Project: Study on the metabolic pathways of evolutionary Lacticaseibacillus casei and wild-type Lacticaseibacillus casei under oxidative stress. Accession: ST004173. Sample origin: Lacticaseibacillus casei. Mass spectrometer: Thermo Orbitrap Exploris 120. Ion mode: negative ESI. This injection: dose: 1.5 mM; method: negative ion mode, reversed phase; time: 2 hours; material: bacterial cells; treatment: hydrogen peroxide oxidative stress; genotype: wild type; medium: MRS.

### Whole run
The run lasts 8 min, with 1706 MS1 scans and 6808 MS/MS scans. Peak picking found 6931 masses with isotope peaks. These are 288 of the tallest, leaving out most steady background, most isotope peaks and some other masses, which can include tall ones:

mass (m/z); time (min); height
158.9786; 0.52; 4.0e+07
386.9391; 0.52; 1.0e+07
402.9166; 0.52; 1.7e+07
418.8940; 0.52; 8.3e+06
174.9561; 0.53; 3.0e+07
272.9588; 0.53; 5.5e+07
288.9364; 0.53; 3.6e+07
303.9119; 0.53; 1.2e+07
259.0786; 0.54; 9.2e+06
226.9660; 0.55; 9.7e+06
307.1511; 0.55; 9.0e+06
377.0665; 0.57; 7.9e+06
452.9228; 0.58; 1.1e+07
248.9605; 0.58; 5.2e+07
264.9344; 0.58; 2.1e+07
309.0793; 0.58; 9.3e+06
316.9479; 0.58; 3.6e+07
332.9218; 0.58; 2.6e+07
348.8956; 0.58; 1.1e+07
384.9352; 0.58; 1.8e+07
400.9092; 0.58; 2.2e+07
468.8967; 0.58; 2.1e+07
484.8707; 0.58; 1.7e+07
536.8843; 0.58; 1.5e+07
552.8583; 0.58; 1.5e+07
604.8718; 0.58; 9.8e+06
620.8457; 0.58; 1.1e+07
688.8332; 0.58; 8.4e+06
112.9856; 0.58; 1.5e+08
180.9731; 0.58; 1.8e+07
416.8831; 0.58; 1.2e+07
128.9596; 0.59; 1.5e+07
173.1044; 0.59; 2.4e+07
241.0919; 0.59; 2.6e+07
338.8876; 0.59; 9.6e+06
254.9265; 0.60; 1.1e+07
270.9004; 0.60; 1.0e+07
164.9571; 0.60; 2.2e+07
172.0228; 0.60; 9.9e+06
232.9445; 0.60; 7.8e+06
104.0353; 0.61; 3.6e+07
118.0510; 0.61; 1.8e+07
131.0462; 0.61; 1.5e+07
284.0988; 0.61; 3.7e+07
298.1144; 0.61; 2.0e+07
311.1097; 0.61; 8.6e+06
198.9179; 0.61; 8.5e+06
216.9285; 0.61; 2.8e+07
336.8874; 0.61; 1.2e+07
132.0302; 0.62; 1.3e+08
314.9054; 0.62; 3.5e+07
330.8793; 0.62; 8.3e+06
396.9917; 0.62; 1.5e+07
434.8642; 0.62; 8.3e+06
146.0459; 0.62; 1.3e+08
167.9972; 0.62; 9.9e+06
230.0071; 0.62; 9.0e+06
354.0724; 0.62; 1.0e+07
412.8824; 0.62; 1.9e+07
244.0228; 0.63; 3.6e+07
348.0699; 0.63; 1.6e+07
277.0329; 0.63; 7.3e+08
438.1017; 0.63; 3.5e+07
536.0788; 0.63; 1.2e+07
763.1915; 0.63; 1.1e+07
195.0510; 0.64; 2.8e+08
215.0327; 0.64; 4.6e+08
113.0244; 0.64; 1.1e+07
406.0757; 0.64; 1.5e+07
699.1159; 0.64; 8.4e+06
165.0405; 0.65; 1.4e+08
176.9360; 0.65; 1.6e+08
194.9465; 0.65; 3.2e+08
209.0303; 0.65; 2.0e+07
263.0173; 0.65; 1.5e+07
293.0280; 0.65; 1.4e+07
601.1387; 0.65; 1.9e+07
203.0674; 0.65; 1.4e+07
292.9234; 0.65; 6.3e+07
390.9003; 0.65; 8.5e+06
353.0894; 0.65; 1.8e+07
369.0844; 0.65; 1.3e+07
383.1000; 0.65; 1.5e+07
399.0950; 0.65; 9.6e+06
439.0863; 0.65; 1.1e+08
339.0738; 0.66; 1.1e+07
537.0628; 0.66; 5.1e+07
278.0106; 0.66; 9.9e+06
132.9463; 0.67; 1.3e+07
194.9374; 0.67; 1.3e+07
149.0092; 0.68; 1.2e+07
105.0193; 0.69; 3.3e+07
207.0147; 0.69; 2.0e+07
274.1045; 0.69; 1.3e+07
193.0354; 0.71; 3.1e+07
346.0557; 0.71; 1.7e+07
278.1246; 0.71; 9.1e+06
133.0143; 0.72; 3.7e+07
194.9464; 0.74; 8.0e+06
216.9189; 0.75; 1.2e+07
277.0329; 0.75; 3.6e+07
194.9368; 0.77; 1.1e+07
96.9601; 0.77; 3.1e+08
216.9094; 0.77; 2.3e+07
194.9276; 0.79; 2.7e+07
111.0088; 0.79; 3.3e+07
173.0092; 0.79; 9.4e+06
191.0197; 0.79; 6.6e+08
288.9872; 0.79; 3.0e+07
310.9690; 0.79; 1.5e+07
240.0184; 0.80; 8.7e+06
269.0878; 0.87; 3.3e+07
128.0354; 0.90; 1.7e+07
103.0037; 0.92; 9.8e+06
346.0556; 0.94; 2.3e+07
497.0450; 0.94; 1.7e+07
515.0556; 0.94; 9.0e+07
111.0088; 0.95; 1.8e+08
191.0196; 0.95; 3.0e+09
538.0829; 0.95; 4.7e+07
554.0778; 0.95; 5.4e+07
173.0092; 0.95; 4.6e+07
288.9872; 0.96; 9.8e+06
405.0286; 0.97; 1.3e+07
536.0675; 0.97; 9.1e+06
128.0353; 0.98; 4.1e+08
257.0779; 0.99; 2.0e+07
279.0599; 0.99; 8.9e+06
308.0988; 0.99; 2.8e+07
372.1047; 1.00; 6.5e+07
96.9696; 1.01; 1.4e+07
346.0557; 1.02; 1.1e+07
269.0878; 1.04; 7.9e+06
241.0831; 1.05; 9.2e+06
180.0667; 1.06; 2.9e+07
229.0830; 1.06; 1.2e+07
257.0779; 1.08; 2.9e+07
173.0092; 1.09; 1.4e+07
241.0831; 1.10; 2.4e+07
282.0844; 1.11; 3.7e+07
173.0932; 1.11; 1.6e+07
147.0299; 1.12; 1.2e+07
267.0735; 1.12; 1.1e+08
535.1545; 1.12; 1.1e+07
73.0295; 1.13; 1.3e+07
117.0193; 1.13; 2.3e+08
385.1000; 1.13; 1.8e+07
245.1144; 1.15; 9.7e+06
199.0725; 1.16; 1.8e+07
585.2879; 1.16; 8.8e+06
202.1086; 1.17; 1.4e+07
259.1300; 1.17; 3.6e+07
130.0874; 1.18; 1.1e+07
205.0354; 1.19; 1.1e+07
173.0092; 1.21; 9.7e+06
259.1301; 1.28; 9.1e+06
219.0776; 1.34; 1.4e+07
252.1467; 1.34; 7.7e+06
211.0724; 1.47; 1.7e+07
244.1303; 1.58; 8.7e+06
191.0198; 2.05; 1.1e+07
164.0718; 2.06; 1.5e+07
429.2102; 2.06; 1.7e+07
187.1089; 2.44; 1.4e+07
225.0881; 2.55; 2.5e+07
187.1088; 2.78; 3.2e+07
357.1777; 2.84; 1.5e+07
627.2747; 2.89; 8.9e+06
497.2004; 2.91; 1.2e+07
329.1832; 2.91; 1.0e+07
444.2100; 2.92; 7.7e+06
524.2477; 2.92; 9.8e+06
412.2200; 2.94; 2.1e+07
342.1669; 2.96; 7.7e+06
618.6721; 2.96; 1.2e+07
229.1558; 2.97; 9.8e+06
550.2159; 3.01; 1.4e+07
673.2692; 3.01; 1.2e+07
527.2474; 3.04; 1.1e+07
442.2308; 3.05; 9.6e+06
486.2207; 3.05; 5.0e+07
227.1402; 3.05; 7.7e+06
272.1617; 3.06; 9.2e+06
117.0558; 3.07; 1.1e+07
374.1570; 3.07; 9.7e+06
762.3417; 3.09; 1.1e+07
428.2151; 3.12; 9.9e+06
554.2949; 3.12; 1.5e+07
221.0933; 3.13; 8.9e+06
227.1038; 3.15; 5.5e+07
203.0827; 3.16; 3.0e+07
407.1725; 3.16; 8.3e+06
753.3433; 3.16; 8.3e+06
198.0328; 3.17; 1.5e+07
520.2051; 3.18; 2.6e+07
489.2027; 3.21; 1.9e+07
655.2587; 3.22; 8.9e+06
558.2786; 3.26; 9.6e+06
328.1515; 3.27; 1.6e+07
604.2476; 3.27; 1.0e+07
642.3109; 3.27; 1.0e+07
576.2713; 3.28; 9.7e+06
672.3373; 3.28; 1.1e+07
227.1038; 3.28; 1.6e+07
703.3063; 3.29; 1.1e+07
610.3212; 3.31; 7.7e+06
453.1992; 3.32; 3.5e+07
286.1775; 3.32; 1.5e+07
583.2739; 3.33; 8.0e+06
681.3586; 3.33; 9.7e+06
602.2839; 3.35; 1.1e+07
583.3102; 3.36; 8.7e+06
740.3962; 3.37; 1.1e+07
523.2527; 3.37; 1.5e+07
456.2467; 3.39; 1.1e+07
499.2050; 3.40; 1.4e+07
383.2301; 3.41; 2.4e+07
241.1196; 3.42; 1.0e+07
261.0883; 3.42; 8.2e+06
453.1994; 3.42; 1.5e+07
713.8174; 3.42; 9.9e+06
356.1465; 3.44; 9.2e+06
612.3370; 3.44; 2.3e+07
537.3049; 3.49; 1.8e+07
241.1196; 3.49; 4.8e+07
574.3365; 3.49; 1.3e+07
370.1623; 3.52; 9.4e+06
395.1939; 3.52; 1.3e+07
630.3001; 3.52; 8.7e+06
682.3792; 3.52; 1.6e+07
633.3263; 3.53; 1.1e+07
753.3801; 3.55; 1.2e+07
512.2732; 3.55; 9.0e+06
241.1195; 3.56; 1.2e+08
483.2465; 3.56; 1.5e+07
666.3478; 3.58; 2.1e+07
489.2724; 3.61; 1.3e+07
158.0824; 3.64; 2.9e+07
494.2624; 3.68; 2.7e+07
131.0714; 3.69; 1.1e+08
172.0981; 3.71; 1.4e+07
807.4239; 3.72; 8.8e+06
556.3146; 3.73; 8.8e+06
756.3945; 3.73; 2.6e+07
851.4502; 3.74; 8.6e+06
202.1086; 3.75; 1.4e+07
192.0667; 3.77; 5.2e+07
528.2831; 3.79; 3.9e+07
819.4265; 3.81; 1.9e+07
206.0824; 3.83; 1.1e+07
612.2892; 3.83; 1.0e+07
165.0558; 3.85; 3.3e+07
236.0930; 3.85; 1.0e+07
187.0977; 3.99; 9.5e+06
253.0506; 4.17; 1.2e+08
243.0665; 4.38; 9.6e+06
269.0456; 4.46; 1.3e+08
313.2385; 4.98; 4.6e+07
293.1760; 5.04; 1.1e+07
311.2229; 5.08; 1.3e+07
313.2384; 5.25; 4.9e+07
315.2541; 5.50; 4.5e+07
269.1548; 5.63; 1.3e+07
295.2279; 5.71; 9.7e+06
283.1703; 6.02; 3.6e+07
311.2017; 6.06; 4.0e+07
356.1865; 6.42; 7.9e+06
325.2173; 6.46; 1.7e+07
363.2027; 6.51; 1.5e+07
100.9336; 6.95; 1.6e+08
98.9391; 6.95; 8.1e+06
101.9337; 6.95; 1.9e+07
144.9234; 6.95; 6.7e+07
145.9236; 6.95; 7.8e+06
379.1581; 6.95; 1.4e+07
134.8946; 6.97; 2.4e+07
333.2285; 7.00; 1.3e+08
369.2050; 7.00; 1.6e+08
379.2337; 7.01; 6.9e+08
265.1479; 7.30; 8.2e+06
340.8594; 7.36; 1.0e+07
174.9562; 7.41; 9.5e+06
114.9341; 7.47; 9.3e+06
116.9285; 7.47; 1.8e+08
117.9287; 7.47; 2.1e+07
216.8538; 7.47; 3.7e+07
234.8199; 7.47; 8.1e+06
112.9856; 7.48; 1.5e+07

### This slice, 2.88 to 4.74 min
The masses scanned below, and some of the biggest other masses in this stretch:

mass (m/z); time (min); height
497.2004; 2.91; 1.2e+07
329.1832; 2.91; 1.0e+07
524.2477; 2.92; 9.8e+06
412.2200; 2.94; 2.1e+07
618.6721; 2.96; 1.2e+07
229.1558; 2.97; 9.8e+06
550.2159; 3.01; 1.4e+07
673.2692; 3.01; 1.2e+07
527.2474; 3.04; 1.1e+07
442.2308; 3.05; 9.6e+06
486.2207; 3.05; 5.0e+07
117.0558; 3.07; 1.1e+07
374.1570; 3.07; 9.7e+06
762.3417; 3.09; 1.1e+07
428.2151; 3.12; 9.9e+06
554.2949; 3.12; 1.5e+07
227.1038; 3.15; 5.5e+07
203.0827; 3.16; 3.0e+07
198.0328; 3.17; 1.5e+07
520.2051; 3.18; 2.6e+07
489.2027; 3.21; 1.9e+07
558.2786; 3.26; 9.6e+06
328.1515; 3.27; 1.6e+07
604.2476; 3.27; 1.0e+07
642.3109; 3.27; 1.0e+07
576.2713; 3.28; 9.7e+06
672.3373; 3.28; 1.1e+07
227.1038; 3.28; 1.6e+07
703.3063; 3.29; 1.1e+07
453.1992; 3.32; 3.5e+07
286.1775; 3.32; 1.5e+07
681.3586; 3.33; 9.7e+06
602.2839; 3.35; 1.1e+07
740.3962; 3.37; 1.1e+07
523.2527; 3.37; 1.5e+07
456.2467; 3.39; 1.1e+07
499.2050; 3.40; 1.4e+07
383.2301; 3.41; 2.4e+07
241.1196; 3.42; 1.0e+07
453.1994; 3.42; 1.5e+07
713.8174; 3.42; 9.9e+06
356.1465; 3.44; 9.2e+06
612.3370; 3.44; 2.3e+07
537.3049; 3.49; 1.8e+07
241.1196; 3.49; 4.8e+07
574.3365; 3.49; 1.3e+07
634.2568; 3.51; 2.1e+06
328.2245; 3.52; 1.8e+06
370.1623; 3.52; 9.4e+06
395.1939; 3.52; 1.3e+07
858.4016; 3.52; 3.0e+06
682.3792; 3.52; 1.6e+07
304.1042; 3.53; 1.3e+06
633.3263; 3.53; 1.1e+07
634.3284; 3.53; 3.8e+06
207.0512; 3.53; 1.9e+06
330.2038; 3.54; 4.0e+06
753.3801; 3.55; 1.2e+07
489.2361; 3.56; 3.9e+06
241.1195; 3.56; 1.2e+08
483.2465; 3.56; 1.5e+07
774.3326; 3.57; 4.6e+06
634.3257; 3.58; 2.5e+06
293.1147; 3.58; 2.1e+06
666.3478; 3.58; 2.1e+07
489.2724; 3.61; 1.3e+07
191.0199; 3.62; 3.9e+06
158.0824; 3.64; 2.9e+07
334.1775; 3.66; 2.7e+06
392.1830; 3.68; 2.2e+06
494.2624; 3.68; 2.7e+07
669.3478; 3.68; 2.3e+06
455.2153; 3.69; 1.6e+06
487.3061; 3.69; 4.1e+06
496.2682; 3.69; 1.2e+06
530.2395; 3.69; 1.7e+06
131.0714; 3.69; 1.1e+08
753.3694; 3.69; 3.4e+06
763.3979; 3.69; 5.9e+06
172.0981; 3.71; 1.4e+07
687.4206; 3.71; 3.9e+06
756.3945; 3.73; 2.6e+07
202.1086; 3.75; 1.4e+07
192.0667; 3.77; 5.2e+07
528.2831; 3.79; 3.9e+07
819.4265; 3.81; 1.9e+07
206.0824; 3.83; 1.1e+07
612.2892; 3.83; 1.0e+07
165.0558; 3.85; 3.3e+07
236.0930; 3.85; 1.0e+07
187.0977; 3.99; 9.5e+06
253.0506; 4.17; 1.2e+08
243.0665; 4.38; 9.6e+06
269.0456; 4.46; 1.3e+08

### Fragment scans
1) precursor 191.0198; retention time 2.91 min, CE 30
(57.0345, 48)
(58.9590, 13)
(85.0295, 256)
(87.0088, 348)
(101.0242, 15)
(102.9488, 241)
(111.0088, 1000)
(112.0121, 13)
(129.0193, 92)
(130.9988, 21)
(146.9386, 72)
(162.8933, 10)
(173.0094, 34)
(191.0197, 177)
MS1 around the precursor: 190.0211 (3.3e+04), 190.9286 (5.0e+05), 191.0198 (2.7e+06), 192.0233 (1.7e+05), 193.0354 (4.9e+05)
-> Fragment formulas: 129.0193 C5H5O4-, 111.0088 C5H3O3-, 87.0088 C3H3O3-, 85.0295 C4H5O2-. [M-H]- of Citric acid (C6H8O7); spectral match. O=C(O)CC(O)(CC(=O)O)C(=O)O Stereochemistry is not determined.

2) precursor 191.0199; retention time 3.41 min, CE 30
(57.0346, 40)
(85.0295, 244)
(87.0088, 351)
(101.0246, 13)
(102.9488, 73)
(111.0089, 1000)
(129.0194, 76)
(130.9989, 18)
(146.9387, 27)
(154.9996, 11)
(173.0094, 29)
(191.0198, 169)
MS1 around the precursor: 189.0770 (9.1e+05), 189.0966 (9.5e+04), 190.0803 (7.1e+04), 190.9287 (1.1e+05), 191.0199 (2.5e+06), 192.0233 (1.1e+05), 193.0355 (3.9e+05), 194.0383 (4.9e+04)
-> Assigned ions: 129.0194 C5H5O4-, 111.0089 C5H3O3-, 87.0088 C3H3O3-, 85.0295 C4H5O2-. Level 2: Citric acid | C6H8O7 | [M-H]- | O=C(O)CC(O)(CC(=O)O)C(=O)O

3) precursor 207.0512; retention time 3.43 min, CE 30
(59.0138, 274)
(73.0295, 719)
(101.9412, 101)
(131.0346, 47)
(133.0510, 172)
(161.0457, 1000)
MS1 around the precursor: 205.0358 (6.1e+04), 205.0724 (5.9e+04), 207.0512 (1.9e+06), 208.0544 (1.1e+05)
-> Fragment formulas: 161.0457 C6H9O5-, 133.0510 C5H9O4-, 73.0295 C3H5O2-, 59.0138 C2H3O2-. Ion formula C7H11O7-; adduct and structure open. Confidence 1.00.

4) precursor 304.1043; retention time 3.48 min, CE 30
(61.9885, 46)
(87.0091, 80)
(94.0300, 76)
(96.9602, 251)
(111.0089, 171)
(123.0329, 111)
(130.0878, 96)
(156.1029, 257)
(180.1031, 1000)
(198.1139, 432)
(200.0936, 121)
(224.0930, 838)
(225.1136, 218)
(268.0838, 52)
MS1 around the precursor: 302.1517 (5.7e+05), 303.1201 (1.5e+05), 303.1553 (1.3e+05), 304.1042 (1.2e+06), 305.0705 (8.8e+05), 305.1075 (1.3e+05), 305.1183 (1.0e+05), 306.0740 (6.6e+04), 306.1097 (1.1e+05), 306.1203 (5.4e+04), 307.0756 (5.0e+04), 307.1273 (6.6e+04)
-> C12H18NO8-; most likely C12H19NO8 as [M-H]-. No structure assigned. Confidence 1.00. Class: Carboxylic acids and derivatives.
Candidates for C12H19NO8 [M-H]-, with the chance of each:
  0.07 CC(C)CC(NC(=O)C(O)(CC(=O)O)CC(=O)O)C(=O)O (in silico)
  0.05 CCC(C)C(NC(=O)C(O)(CC(=O)O)CC(=O)O)C(=O)O (in silico)
  0.03 CC(C)CC(NC(=O)CC(O)(CC(=O)O)C(=O)O)C(=O)O (in silico)
  0.85 none of these

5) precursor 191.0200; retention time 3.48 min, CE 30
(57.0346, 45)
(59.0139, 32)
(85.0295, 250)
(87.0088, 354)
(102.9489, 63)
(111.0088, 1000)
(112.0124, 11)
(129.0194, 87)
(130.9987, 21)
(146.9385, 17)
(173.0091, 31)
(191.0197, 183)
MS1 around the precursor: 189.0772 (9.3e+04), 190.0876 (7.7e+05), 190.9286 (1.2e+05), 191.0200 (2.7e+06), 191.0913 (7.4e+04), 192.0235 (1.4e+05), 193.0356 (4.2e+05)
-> Putatively Citric acid (C6H8O7, [M-H]-): O=C(O)CC(O)(CC(=O)O)C(=O)O A positional isomer or stereoisomer could give the same spectrum.

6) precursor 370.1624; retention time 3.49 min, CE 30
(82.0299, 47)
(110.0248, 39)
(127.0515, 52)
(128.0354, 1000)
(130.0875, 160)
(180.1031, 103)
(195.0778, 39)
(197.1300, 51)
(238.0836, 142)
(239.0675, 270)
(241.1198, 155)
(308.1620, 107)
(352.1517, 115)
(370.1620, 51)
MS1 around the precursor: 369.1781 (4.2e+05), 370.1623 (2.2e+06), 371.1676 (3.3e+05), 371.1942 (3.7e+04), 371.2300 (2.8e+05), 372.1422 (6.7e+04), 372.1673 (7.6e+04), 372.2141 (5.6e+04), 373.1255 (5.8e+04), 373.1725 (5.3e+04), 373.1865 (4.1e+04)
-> Peaks explained: 239.0675 C10H11N2O5-, 128.0354 C5H6NO3-. C16H24N3O7-; most likely C16H25N3O7 as [M-H]-. No structure assigned. Confidence 0.99.

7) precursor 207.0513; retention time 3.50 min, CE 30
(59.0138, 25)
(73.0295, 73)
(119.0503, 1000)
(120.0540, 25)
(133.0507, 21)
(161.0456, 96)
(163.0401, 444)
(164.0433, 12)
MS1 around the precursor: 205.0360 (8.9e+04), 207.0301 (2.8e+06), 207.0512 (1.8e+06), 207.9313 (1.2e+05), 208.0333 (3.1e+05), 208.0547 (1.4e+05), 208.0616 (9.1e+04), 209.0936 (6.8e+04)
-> Fragments: 161.0456 C6H9O5-, 73.0295 C3H5O2-. Tentative composition C7H11O7-. Some main peaks are unassigned, so the spectrum may be mixed. The spectrum may be mixed.

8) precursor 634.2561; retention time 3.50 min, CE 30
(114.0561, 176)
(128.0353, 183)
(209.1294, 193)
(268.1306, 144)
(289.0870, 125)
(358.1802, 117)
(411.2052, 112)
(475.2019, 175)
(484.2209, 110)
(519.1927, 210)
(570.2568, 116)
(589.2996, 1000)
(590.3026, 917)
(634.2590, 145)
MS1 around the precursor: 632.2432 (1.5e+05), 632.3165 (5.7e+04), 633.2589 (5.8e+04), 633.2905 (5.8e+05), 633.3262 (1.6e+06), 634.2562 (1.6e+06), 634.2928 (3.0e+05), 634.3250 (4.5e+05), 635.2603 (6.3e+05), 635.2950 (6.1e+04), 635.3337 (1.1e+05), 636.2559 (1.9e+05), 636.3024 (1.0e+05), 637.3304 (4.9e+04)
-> Fragments: 519.1927 C24H31N4O7S-, 209.1294 C11H17N2O2-, 128.0353 C5H6NO3-, 114.0561 C5H8NO2-. C29H40N5O9S-; most likely C29H41N5O9S as [M-H]-. No structure assigned. Some main peaks are unassigned, so the spectrum may be mixed.

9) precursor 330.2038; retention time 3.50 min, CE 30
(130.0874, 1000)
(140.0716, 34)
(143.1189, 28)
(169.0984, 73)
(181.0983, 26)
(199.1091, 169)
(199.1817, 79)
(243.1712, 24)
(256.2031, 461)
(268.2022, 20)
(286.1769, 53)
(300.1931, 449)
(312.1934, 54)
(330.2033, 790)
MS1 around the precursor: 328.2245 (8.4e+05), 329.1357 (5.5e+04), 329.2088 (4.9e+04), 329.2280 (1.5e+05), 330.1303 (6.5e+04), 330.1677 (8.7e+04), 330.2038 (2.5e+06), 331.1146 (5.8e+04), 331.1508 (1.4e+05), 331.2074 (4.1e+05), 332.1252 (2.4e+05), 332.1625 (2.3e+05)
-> Peaks explained: 300.1931 C14H26N3O4-, 256.2031 C13H26N3O2-, 199.1091 C9H15N2O3-, 130.0874 C6H12NO2-. C15H28N3O5-; most likely C15H29N3O5 as [M-H]-. No structure assigned. Confidence 1.00.
Candidates for C15H29N3O5 [M-H]-, with the chance of each:
  0.06 Ser-Leu-Leu, CC(C)CC(NC(=O)C(CC(C)C)NC(=O)C(N)CO)C(=O)O
  0.05 Ser-Ile-Leu, CCC(C)C(NC(=O)C(N)CO)C(=O)NC(CC(C)C)C(=O)O
  0.04 Ser-Ile-Ile, CCC(C)C(NC(=O)C(NC(=O)C(N)CO)C(C)CC)C(=O)O
  0.04 Ser-Leu-Ile, CCC(C)C(NC(=O)C(CC(C)C)NC(=O)C(N)CO)C(=O)O
  0.81 none of these

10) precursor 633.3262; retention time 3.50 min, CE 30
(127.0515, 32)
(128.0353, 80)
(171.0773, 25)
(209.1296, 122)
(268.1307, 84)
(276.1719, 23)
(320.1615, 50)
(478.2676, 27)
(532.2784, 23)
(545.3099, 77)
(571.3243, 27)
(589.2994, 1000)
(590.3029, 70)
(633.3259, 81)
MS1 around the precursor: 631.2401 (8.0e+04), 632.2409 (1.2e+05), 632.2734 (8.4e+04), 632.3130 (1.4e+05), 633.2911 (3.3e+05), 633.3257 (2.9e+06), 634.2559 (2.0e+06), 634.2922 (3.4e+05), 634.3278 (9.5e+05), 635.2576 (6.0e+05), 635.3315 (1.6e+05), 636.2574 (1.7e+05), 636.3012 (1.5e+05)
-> Assigned ions: 589.2994 C28H41N6O8-, 268.1307 C12H18N3O4-, 209.1296 C11H17N2O2-, 128.0353 C5H6NO3-. C30H45N6O9-; most likely C30H46N6O9 as [M-H]-. No structure assigned. Confidence 0.99.
Candidates for C30H46N6O9 [M-H]-, with the chance of each:
  0.15 CC(C)CC(NC(=O)C1CCCN1C(=O)C1CCC(=O)N1)C(=O)N1CCCC1C(=O)N1CCCC1C(=O)NC(C(=O)O)C(C)O (in silico)
  0.07 CCC(C)C(NC(=O)C1CCCN1C(=O)C1CCC(=O)N1)C(=O)N1CCCC1C(=O)N1CCCC1C(=O)NC(C(=O)O)C(C)O (in silico)
  0.78 none of these

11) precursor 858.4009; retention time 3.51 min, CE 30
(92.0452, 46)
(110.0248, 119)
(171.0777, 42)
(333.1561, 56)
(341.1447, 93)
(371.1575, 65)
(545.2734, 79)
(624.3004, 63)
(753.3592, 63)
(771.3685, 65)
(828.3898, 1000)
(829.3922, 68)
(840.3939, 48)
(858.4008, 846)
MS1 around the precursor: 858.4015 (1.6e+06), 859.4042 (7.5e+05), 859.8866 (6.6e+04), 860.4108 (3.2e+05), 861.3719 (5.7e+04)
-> Peaks explained: 828.3898 C38H54N9O12-, 771.3685 C36H51N8O11-, 624.3004 C27H42N7O10-, 545.2734 C26H37N6O7-, 341.1447 C13H25O10-, 110.0248 C5H4NO2-. C39H56N9O13-; most likely C39H57N9O13 as [M-H]-. No structure assigned. Confidence 0.88.

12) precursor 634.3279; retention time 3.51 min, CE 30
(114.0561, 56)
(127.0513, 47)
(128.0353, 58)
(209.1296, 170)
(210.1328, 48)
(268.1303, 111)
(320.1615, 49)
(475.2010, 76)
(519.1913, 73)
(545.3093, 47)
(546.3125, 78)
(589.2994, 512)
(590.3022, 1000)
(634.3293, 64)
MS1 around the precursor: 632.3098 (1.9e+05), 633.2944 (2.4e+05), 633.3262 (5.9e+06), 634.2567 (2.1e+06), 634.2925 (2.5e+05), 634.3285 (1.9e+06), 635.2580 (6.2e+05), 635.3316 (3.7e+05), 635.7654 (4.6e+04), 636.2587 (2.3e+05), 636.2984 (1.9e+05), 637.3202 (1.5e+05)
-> Ion formula C30H45N6O9-; adduct and structure open. What was isolated is the M+1 isotope of that ion. The spectrum may be mixed.

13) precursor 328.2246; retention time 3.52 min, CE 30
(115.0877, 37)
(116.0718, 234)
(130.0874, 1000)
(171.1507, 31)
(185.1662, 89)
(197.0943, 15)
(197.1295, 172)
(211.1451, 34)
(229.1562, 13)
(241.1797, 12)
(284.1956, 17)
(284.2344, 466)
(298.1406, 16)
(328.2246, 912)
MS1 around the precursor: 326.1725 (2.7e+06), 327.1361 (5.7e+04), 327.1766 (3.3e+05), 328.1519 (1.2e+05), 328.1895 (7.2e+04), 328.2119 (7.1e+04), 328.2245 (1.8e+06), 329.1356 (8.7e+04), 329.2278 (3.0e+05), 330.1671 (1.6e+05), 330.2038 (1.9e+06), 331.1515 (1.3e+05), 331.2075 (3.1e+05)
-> Fragments: 284.2344 C15H30N3O2-, 130.0874 C6H12NO2-. C16H30N3O4-; most likely C16H31N3O4 as [M-H]-. No structure assigned. Confidence 1.00.
Candidates for C16H31N3O4 [M-H]-, with the chance of each:
  0.10 Val-Val-Ile, CCC(C)C(NC(=O)C(NC(=O)C(N)C(C)C)C(C)C)C(=O)O
  0.09 Val-Val-Leu, CC(C)CC(NC(=O)C(NC(=O)C(N)C(C)C)C(C)C)C(=O)O
  0.81 none of these

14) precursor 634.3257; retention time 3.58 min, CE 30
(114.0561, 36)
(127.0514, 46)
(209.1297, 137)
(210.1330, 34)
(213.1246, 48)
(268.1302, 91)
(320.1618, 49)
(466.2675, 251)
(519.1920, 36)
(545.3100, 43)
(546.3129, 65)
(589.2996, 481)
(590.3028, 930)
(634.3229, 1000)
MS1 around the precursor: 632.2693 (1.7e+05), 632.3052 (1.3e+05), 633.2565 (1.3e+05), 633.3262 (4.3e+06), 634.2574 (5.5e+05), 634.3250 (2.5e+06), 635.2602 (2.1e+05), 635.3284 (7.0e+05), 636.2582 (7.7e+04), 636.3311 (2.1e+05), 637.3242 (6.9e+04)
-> Ion formula C34H44N5O7-; adduct and structure open. A better scan would help confirm this.

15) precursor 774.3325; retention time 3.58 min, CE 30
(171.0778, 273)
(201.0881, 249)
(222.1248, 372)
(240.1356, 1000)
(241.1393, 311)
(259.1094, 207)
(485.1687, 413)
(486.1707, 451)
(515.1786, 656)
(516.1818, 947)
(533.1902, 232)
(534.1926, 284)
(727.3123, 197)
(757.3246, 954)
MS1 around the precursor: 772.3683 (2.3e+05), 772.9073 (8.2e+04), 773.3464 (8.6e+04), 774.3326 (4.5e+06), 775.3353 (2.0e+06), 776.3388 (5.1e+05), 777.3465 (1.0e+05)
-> C35H48N7O13-; most likely C35H49N7O13 as [M-H]-. No structure assigned. A better scan would help confirm this. Confidence 0.89.

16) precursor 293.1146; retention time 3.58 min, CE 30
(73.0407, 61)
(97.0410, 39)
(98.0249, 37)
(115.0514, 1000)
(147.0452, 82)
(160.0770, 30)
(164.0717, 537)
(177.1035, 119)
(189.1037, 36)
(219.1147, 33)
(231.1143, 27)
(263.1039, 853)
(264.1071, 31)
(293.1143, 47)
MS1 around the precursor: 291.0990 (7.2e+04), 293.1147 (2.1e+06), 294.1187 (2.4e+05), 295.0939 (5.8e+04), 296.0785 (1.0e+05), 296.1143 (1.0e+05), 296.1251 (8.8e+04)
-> Fragments: 263.1039 C13H15N2O4-, 177.1035 C10H13N2O-, 164.0717 C9H10NO2-, 115.0514 C4H7N2O2-. [M-H]- of C14H18N2O5; probably CC(=O)NC(CO)C(=O)NC(Cc1ccccc1)C(=O)O or a near isomer. Confidence 0.78.

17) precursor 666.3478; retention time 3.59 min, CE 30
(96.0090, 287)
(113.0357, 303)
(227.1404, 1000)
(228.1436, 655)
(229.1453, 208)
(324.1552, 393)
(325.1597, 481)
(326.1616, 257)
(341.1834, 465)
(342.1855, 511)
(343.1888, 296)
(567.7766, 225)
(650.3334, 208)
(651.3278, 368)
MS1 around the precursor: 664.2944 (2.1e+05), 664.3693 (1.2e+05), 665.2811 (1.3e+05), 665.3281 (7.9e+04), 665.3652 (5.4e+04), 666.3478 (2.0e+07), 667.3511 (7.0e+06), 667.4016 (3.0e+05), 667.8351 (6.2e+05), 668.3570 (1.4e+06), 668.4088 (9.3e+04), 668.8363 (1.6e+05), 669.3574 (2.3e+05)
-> C30H48N7O10-; most likely C30H49N7O10 as [M-H]-. No structure assigned. A better scan would help confirm this. Confidence 0.92.

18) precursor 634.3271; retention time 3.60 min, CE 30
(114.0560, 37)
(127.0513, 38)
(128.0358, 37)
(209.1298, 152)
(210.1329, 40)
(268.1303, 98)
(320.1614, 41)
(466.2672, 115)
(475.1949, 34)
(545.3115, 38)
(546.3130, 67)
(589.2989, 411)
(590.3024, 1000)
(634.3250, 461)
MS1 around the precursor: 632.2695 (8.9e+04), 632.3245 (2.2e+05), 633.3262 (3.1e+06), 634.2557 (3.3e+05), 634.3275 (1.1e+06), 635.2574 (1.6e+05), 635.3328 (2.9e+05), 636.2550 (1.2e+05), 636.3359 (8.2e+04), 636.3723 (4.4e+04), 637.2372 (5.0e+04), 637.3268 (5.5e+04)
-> Ion formula C34H44N5O7-; adduct and structure open. A better scan would help confirm this.

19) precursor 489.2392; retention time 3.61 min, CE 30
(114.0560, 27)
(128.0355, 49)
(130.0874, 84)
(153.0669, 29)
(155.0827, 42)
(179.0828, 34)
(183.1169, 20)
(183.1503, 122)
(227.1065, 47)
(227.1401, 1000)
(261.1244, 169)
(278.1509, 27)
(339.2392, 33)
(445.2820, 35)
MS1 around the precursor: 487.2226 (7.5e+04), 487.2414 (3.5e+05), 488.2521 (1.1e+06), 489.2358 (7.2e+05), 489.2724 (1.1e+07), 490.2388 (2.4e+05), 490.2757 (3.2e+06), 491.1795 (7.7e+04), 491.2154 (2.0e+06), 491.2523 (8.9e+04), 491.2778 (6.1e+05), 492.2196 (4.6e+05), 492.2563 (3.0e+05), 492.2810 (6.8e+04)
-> Candidate ion formulas, none certain: C21H37N4O7S- 0.62. If right, neutral C21H38N4O7S, [M-H]-. Under C21H37N4O7S-: fragments: 261.1244 C14H17N2O3-, 227.1401 C11H19N2O3-, 183.1503 C10H19N2O-, 155.0827 C7H11N2O2-, 130.0874 C6H12NO2-, 128.0355 C5H6NO3-. The spectrum may be mixed.

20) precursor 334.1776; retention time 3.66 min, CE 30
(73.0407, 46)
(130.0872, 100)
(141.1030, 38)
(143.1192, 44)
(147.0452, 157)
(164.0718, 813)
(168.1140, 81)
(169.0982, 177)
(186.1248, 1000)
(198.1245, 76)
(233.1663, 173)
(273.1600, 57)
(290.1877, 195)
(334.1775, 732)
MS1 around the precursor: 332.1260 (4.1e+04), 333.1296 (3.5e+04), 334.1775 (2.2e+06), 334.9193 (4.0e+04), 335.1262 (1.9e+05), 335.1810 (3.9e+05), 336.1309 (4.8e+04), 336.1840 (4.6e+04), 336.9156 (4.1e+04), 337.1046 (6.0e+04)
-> Assigned ions: 186.1248 C8H16N3O2-, 164.0718 C9H10NO2-. C17H24N3O4-; most likely C17H25N3O4 as [M-H]-. No structure assigned. Confidence 1.00.
Candidates for C17H25N3O4 [M-H]-, with the chance of each:
  0.08 Gly-Leu-Phe, CC(C)CC(NC(=O)CN)C(=O)NC(Cc1ccccc1)C(=O)O
  0.04 Gly-Ile-Phe, CCC(C)C(NC(=O)CN)C(=O)NC(Cc1ccccc1)C(=O)O
  0.88 none of these

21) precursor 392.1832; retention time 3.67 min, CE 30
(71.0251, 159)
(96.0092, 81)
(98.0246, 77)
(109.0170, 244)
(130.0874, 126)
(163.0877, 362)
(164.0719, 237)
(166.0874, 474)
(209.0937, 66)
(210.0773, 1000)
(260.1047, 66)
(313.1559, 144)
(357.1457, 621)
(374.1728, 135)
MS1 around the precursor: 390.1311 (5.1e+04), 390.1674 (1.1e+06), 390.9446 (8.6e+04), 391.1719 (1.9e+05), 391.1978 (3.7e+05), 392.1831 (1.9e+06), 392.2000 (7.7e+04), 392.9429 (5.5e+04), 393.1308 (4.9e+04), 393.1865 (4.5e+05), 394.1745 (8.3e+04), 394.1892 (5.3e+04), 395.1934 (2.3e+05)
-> Fragments: 357.1457 C19H21N2O5-, 210.0773 C10H12NO4-, 166.0874 C9H12NO2-, 164.0719 C9H10NO2-, 163.0877 C9H11N2O-, 71.0251 C2H3N2O-. C19H26N3O6-; most likely C19H27N3O6 as [M-H]-. No structure assigned. Confidence 1.00.
Candidates for C19H27N3O6 [M-H]-, with the chance of each:
  0.09 Phe-Asp-Ile, CCC(C)C(NC(=O)C(CC(=O)O)NC(=O)C(N)Cc1ccccc1)C(=O)O
  0.03 Phe-Asp-Leu, CC(C)CC(NC(=O)C(CC(=O)O)NC(=O)C(N)Cc1ccccc1)C(=O)O
  0.88 none of these

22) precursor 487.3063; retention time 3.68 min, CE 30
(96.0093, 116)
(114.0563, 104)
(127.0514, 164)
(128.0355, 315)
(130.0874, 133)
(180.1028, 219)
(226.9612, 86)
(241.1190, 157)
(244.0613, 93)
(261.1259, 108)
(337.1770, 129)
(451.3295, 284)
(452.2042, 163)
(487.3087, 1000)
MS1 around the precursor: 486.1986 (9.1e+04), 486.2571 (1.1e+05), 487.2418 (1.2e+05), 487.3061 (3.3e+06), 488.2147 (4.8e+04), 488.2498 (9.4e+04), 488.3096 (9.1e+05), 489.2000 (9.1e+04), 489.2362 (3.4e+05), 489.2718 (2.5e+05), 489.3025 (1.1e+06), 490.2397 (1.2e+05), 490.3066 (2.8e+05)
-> Precursor loses HCl to 451.3295. Small ions: 130.0874 C6H12NO2-, 128.0355 C5H6NO3-, 127.0514 C5H7N2O2-, 114.0563 C5H8NO2-, 96.0093 C4H2NO2-.

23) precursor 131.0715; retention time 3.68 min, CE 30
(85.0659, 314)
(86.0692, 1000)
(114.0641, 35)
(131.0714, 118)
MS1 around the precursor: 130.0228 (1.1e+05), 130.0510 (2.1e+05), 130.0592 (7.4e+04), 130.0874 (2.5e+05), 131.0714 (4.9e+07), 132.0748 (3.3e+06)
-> Ion formula C6H11O3-; adduct and structure open. Some main peaks are unassigned, so the spectrum may be mixed.

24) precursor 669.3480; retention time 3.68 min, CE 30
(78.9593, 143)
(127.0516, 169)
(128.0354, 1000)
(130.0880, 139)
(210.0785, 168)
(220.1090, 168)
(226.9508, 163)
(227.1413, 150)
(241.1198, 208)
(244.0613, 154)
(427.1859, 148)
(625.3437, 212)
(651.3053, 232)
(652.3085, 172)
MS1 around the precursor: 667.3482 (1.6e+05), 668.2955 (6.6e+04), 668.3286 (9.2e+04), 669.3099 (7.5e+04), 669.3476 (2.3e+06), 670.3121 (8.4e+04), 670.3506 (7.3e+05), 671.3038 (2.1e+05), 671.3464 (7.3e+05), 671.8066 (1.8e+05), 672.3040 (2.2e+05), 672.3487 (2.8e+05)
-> Small ions: 128.0354 C5H6NO3-, 127.0516 C5H7N2O2-.

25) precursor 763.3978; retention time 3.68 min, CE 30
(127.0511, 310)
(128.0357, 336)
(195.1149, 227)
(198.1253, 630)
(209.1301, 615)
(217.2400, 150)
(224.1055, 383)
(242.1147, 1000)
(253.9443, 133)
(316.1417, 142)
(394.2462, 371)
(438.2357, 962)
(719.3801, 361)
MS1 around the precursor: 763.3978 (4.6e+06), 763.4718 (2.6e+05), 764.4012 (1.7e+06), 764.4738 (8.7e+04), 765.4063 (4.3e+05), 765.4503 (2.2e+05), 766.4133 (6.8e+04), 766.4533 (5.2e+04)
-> Assigned ions: 242.1147 C10H16N3O4-, 198.1253 C9H16N3O2-. Tentative composition C35H55N8O11-. Confidence 0.69.

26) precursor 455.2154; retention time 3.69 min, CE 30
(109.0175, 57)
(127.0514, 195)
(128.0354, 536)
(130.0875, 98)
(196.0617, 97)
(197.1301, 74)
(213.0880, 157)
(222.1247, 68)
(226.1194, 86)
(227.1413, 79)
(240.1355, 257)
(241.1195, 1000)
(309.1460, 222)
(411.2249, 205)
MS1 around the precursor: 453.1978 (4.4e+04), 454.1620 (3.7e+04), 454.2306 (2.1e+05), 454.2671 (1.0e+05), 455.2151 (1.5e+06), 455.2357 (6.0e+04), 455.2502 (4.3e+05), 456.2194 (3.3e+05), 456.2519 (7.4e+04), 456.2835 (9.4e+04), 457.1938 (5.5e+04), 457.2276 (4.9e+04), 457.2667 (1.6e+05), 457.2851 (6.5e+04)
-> Fragment formulas: 241.1195 C11H17N2O4-, 240.1355 C11H18N3O3-, 128.0354 C5H6NO3-. Tentative composition C20H31N4O8-. Confidence 0.65.

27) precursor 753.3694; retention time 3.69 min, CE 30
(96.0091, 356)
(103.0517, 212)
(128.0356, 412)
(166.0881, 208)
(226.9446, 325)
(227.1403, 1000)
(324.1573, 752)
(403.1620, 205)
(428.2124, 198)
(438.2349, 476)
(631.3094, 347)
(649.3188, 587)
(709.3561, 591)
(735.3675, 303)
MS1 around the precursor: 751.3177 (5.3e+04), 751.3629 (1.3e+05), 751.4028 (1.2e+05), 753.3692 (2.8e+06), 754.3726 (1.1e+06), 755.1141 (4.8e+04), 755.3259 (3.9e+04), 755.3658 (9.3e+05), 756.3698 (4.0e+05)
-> Tentative composition C33H51N8O12-. What was isolated is the M+2 isotope of that ion. Confidence 0.50.

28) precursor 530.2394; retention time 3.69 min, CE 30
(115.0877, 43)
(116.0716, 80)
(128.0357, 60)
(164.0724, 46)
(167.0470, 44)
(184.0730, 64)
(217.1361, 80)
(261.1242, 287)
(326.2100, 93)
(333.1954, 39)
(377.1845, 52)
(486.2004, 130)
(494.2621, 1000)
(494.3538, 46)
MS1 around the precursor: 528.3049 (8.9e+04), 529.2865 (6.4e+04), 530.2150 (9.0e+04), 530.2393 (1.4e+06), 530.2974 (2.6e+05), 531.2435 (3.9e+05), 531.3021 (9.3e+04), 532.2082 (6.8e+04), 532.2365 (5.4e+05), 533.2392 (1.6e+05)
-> Peaks explained: 494.2621 C23H36N5O7-, 486.2004 C22H33ClN3O7-, 261.1242 C14H17N2O3-. C23H37ClN5O7-; most likely C23H37N5O7 as [M+Cl]-. No structure assigned. Confidence 0.73.

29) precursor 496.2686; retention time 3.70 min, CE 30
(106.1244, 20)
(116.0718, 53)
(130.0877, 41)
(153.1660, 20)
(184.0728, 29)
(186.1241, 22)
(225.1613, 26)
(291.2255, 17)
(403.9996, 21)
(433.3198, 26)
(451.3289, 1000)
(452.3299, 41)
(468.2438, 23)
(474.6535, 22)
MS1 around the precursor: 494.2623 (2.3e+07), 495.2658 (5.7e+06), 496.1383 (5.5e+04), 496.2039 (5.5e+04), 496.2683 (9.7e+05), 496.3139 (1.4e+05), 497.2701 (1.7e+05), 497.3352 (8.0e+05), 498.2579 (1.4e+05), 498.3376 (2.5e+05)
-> Tentative composition C23H36N5O7-. What was isolated is the M+2 isotope of that ion.

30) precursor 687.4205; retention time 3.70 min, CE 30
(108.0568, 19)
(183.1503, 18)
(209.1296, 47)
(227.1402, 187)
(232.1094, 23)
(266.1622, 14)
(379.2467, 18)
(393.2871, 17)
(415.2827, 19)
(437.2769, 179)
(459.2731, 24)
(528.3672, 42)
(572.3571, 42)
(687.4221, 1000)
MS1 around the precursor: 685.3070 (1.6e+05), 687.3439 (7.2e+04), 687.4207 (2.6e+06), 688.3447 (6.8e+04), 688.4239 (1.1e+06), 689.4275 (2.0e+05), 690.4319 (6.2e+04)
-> Assigned ions: 572.3571 C29H46N7O5-, 528.3672 C28H46N7O3-, 459.2731 C23H35N6O4-, 437.2769 C22H37N4O5-, 227.1402 C11H19N2O3-, 209.1296 C11H17N2O2-. [M-H]- of C34H56N8O7; a weak lead is CC(C)CC(NC(=O)C1CCCN1C(=O)C(CC(C)C)NC(=O)C1CCCN1C(=O)C(CC(C)C)NC(=O)C(N)Cc1cnc[nH]1)C(=O)O or something close to it. Confidence 0.52.

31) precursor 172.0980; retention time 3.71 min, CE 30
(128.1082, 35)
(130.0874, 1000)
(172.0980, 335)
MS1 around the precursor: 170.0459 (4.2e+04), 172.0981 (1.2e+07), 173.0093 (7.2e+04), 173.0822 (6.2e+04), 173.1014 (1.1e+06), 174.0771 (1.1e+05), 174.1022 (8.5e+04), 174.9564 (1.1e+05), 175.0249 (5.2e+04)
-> [M-H]- of C8H15NO3; a weak lead is N-acetyl-l-leucine, CC(=O)NC(CC(C)C)C(=O)O or something close to it. Confidence 0.52. Class: Carboxylic acids and derivatives.

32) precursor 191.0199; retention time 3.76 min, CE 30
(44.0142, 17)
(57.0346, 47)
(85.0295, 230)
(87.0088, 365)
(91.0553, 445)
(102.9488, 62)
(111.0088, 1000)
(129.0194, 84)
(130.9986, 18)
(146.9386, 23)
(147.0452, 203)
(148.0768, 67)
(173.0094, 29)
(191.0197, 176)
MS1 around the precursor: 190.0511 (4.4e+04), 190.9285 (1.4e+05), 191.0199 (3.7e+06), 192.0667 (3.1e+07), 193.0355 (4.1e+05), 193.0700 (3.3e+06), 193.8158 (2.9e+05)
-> Assigned product ions: 111.0088 C5H3O3-, 87.0088 C3H3O3-. [M-H]- of C6H8O7; probably Citric acid, O=C(O)CC(O)(CC(=O)O)C(=O)O or a near isomer. Confidence 0.80. Class: Carboxylic acids and derivatives.
Candidates for C6H8O7 [M-H]-, with the chance of each:
  0.45 Citric acid, O=C(O)CC(O)(CC(=O)O)C(=O)O
  0.55 none of these

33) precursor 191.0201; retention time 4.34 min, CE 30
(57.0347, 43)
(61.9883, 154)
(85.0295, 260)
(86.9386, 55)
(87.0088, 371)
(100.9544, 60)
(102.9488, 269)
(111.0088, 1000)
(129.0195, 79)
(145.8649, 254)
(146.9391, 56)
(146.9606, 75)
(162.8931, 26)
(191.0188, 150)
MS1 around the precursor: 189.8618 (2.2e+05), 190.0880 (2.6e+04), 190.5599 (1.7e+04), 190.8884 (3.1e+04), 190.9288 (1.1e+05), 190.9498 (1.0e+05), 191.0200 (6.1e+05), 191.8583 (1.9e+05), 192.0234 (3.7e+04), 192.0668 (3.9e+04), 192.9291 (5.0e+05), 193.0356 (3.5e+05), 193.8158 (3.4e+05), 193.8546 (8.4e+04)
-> Assigned ions: 111.0088 C5H3O3-, 87.0088 C3H3O3-. Citric acid, C6H8O7, [M-H]-, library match (level 2). SMILES O=C(O)CC(O)(CC(=O)O)C(=O)O

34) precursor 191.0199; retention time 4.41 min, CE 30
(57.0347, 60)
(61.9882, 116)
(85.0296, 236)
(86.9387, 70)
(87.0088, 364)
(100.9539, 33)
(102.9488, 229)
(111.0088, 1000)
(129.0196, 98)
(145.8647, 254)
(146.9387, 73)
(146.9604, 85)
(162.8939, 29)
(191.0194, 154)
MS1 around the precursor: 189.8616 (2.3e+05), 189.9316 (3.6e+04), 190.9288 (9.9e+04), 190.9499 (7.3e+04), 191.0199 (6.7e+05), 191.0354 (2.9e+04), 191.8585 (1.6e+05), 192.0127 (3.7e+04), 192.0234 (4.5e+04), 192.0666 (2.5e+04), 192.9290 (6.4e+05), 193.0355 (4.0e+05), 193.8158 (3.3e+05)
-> Assigned ions: 111.0088 C5H3O3-, 87.0088 C3H3O3-. Ion formula C6H7O7-; adduct and structure open. Confidence 1.00.

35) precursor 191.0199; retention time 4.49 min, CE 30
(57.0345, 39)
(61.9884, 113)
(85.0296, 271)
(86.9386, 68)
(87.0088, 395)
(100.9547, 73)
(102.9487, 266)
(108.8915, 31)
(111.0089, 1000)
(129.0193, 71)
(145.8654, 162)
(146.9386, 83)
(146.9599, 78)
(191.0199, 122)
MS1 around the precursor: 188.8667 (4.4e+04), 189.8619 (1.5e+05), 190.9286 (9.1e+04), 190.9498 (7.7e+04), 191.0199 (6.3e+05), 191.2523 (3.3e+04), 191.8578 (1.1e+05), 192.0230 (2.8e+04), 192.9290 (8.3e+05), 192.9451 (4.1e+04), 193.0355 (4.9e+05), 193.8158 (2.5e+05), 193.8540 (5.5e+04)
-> Assigned product ions: 129.0193 C5H5O4-, 111.0089 C5H3O3-, 87.0088 C3H3O3-, 85.0296 C4H5O2-. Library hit: Citric acid; C6H8O7; [M-H]-; O=C(O)CC(O)(CC(=O)O)C(=O)O.

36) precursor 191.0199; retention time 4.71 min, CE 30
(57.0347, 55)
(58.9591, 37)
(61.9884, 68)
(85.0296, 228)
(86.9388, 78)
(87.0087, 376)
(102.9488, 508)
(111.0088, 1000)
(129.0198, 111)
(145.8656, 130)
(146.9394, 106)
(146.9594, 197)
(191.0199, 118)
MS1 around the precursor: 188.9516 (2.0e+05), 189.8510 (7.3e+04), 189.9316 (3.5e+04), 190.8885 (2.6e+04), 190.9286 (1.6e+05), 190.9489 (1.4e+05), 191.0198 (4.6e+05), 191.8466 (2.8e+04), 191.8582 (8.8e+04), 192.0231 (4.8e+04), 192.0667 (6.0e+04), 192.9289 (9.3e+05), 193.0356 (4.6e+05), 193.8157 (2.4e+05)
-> Fragment formulas: 129.0198 C5H5O4-, 111.0088 C5H3O3-, 87.0087 C3H3O3-, 85.0296 C4H5O2-. Level 2: Citric acid | C6H8O7 | [M-H]- | O=C(O)CC(O)(CC(=O)O)C(=O)O

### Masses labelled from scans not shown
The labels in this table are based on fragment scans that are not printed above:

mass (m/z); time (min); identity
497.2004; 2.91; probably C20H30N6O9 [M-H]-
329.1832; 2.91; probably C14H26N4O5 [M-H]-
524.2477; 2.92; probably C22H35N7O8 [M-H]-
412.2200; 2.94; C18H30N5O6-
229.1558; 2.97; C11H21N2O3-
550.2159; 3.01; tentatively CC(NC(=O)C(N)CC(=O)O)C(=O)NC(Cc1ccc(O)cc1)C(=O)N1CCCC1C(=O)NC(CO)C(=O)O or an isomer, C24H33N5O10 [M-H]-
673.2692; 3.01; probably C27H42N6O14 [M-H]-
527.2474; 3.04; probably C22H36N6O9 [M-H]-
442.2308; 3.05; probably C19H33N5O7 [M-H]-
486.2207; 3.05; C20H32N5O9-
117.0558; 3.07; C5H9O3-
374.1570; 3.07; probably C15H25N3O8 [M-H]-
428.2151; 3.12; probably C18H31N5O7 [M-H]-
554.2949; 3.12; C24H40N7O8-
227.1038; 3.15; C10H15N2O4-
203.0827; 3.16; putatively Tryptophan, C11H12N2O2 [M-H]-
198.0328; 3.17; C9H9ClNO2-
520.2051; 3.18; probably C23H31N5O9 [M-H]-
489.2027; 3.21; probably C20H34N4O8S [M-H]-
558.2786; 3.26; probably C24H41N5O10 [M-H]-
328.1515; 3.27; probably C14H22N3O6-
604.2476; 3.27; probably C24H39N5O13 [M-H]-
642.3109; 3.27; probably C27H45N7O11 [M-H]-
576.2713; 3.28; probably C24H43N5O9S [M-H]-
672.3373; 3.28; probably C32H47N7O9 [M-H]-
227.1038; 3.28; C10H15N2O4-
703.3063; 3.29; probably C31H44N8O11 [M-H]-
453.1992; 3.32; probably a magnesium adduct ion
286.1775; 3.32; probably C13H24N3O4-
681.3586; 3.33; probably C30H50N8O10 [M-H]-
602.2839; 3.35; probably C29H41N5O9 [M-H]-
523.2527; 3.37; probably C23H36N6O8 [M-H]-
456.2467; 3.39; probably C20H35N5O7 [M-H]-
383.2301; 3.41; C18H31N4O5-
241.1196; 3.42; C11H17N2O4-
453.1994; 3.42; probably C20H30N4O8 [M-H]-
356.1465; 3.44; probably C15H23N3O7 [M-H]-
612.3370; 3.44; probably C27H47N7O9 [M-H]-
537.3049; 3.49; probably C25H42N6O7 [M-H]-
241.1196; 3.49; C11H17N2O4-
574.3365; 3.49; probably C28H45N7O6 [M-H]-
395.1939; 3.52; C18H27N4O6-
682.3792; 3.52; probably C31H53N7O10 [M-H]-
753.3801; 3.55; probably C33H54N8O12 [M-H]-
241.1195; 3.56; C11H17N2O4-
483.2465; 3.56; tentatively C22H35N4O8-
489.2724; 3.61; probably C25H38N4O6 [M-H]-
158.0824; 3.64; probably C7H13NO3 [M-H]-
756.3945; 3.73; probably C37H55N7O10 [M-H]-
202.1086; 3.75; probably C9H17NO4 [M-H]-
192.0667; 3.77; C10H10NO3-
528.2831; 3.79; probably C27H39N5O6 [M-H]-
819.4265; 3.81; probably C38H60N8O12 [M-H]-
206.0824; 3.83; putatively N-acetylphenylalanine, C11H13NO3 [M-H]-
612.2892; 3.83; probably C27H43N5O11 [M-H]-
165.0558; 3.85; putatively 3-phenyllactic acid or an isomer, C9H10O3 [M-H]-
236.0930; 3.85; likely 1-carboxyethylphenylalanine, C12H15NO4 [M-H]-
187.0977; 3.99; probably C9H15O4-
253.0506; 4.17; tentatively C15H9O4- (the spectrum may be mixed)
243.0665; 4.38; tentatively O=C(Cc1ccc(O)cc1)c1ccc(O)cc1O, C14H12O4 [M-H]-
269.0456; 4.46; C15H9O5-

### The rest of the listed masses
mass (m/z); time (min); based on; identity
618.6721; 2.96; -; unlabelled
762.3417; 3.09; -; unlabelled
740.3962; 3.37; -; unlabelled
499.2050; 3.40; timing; probably [M+HCOO]- of the molecule that gives 453.1994 (C20H30N4O8)
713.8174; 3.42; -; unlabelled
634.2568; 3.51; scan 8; probably C29H41N5O9S [M-H]- (the spectrum may be mixed)
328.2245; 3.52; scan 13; probably C16H31N3O4 [M-H]-
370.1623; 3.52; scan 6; probably C16H25N3O7 [M-H]-
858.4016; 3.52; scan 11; probably C39H57N9O13 [M-H]-
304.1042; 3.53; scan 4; probably C12H19NO8 [M-H]-
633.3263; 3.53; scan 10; probably C30H46N6O9 [M-H]-
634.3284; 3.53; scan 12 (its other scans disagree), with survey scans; probably an isotope peak of 633.3263
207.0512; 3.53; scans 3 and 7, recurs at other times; C7H11O7- (perhaps background, or a peak's tail)
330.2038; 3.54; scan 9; probably C15H29N3O5 [M-H]-
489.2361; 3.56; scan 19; unlabelled
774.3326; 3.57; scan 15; probably C35H49N7O13 [M-H]-
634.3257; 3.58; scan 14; probably C34H44N5O7-
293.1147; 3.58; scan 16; likely CC(=O)NC(CO)C(=O)NC(Cc1ccccc1)C(=O)O or an isomer, C14H18N2O5 [M-H]-
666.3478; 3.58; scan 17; probably C30H49N7O10 [M-H]-
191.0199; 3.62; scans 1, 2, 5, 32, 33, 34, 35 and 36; putatively Citric acid, C6H8O7 [M-H]-
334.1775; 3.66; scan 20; probably C17H25N3O4 [M-H]-
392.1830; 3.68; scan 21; probably C19H27N3O6 [M-H]-
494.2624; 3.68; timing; probably [M-H]- of the molecule that gives 530.2395 (C23H37N5O7)
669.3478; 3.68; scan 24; unlabelled
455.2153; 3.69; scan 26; tentatively C20H31N4O8-
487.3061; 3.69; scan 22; unlabelled
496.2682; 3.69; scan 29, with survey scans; probably an isotope peak of 494.2624
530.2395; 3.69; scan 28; probably C23H37N5O7 [M+Cl]-
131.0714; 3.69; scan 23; probably C6H11O3- (the spectrum may be mixed)
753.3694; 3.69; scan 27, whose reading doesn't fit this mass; unlabelled
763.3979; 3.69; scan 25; tentatively C35H55N8O11-
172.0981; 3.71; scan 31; tentatively N-acetyl-l-leucine or an isomer, C8H15NO3 [M-H]-
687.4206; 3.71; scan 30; tentatively CC(C)CC(NC(=O)C1CCCN1C(=O)C(CC(C)C)NC(=O)C1CCCN1C(=O)C(CC(C)C)NC(=O)C(N)Cc1cnc[nH]1)C(=O)O or an isomer, C34H56N8O7 [M-H]-

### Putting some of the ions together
- At 3.42 min, 2 masses probably come from one molecule, C20H30N4O8: 453.1994 [M-H]- and 499.2050 [M+HCOO]-.
- At 3.69 min, 2 masses probably come from one molecule, C23H37N5O7: 530.2395 [M+Cl]- and 494.2624 [M-H]-.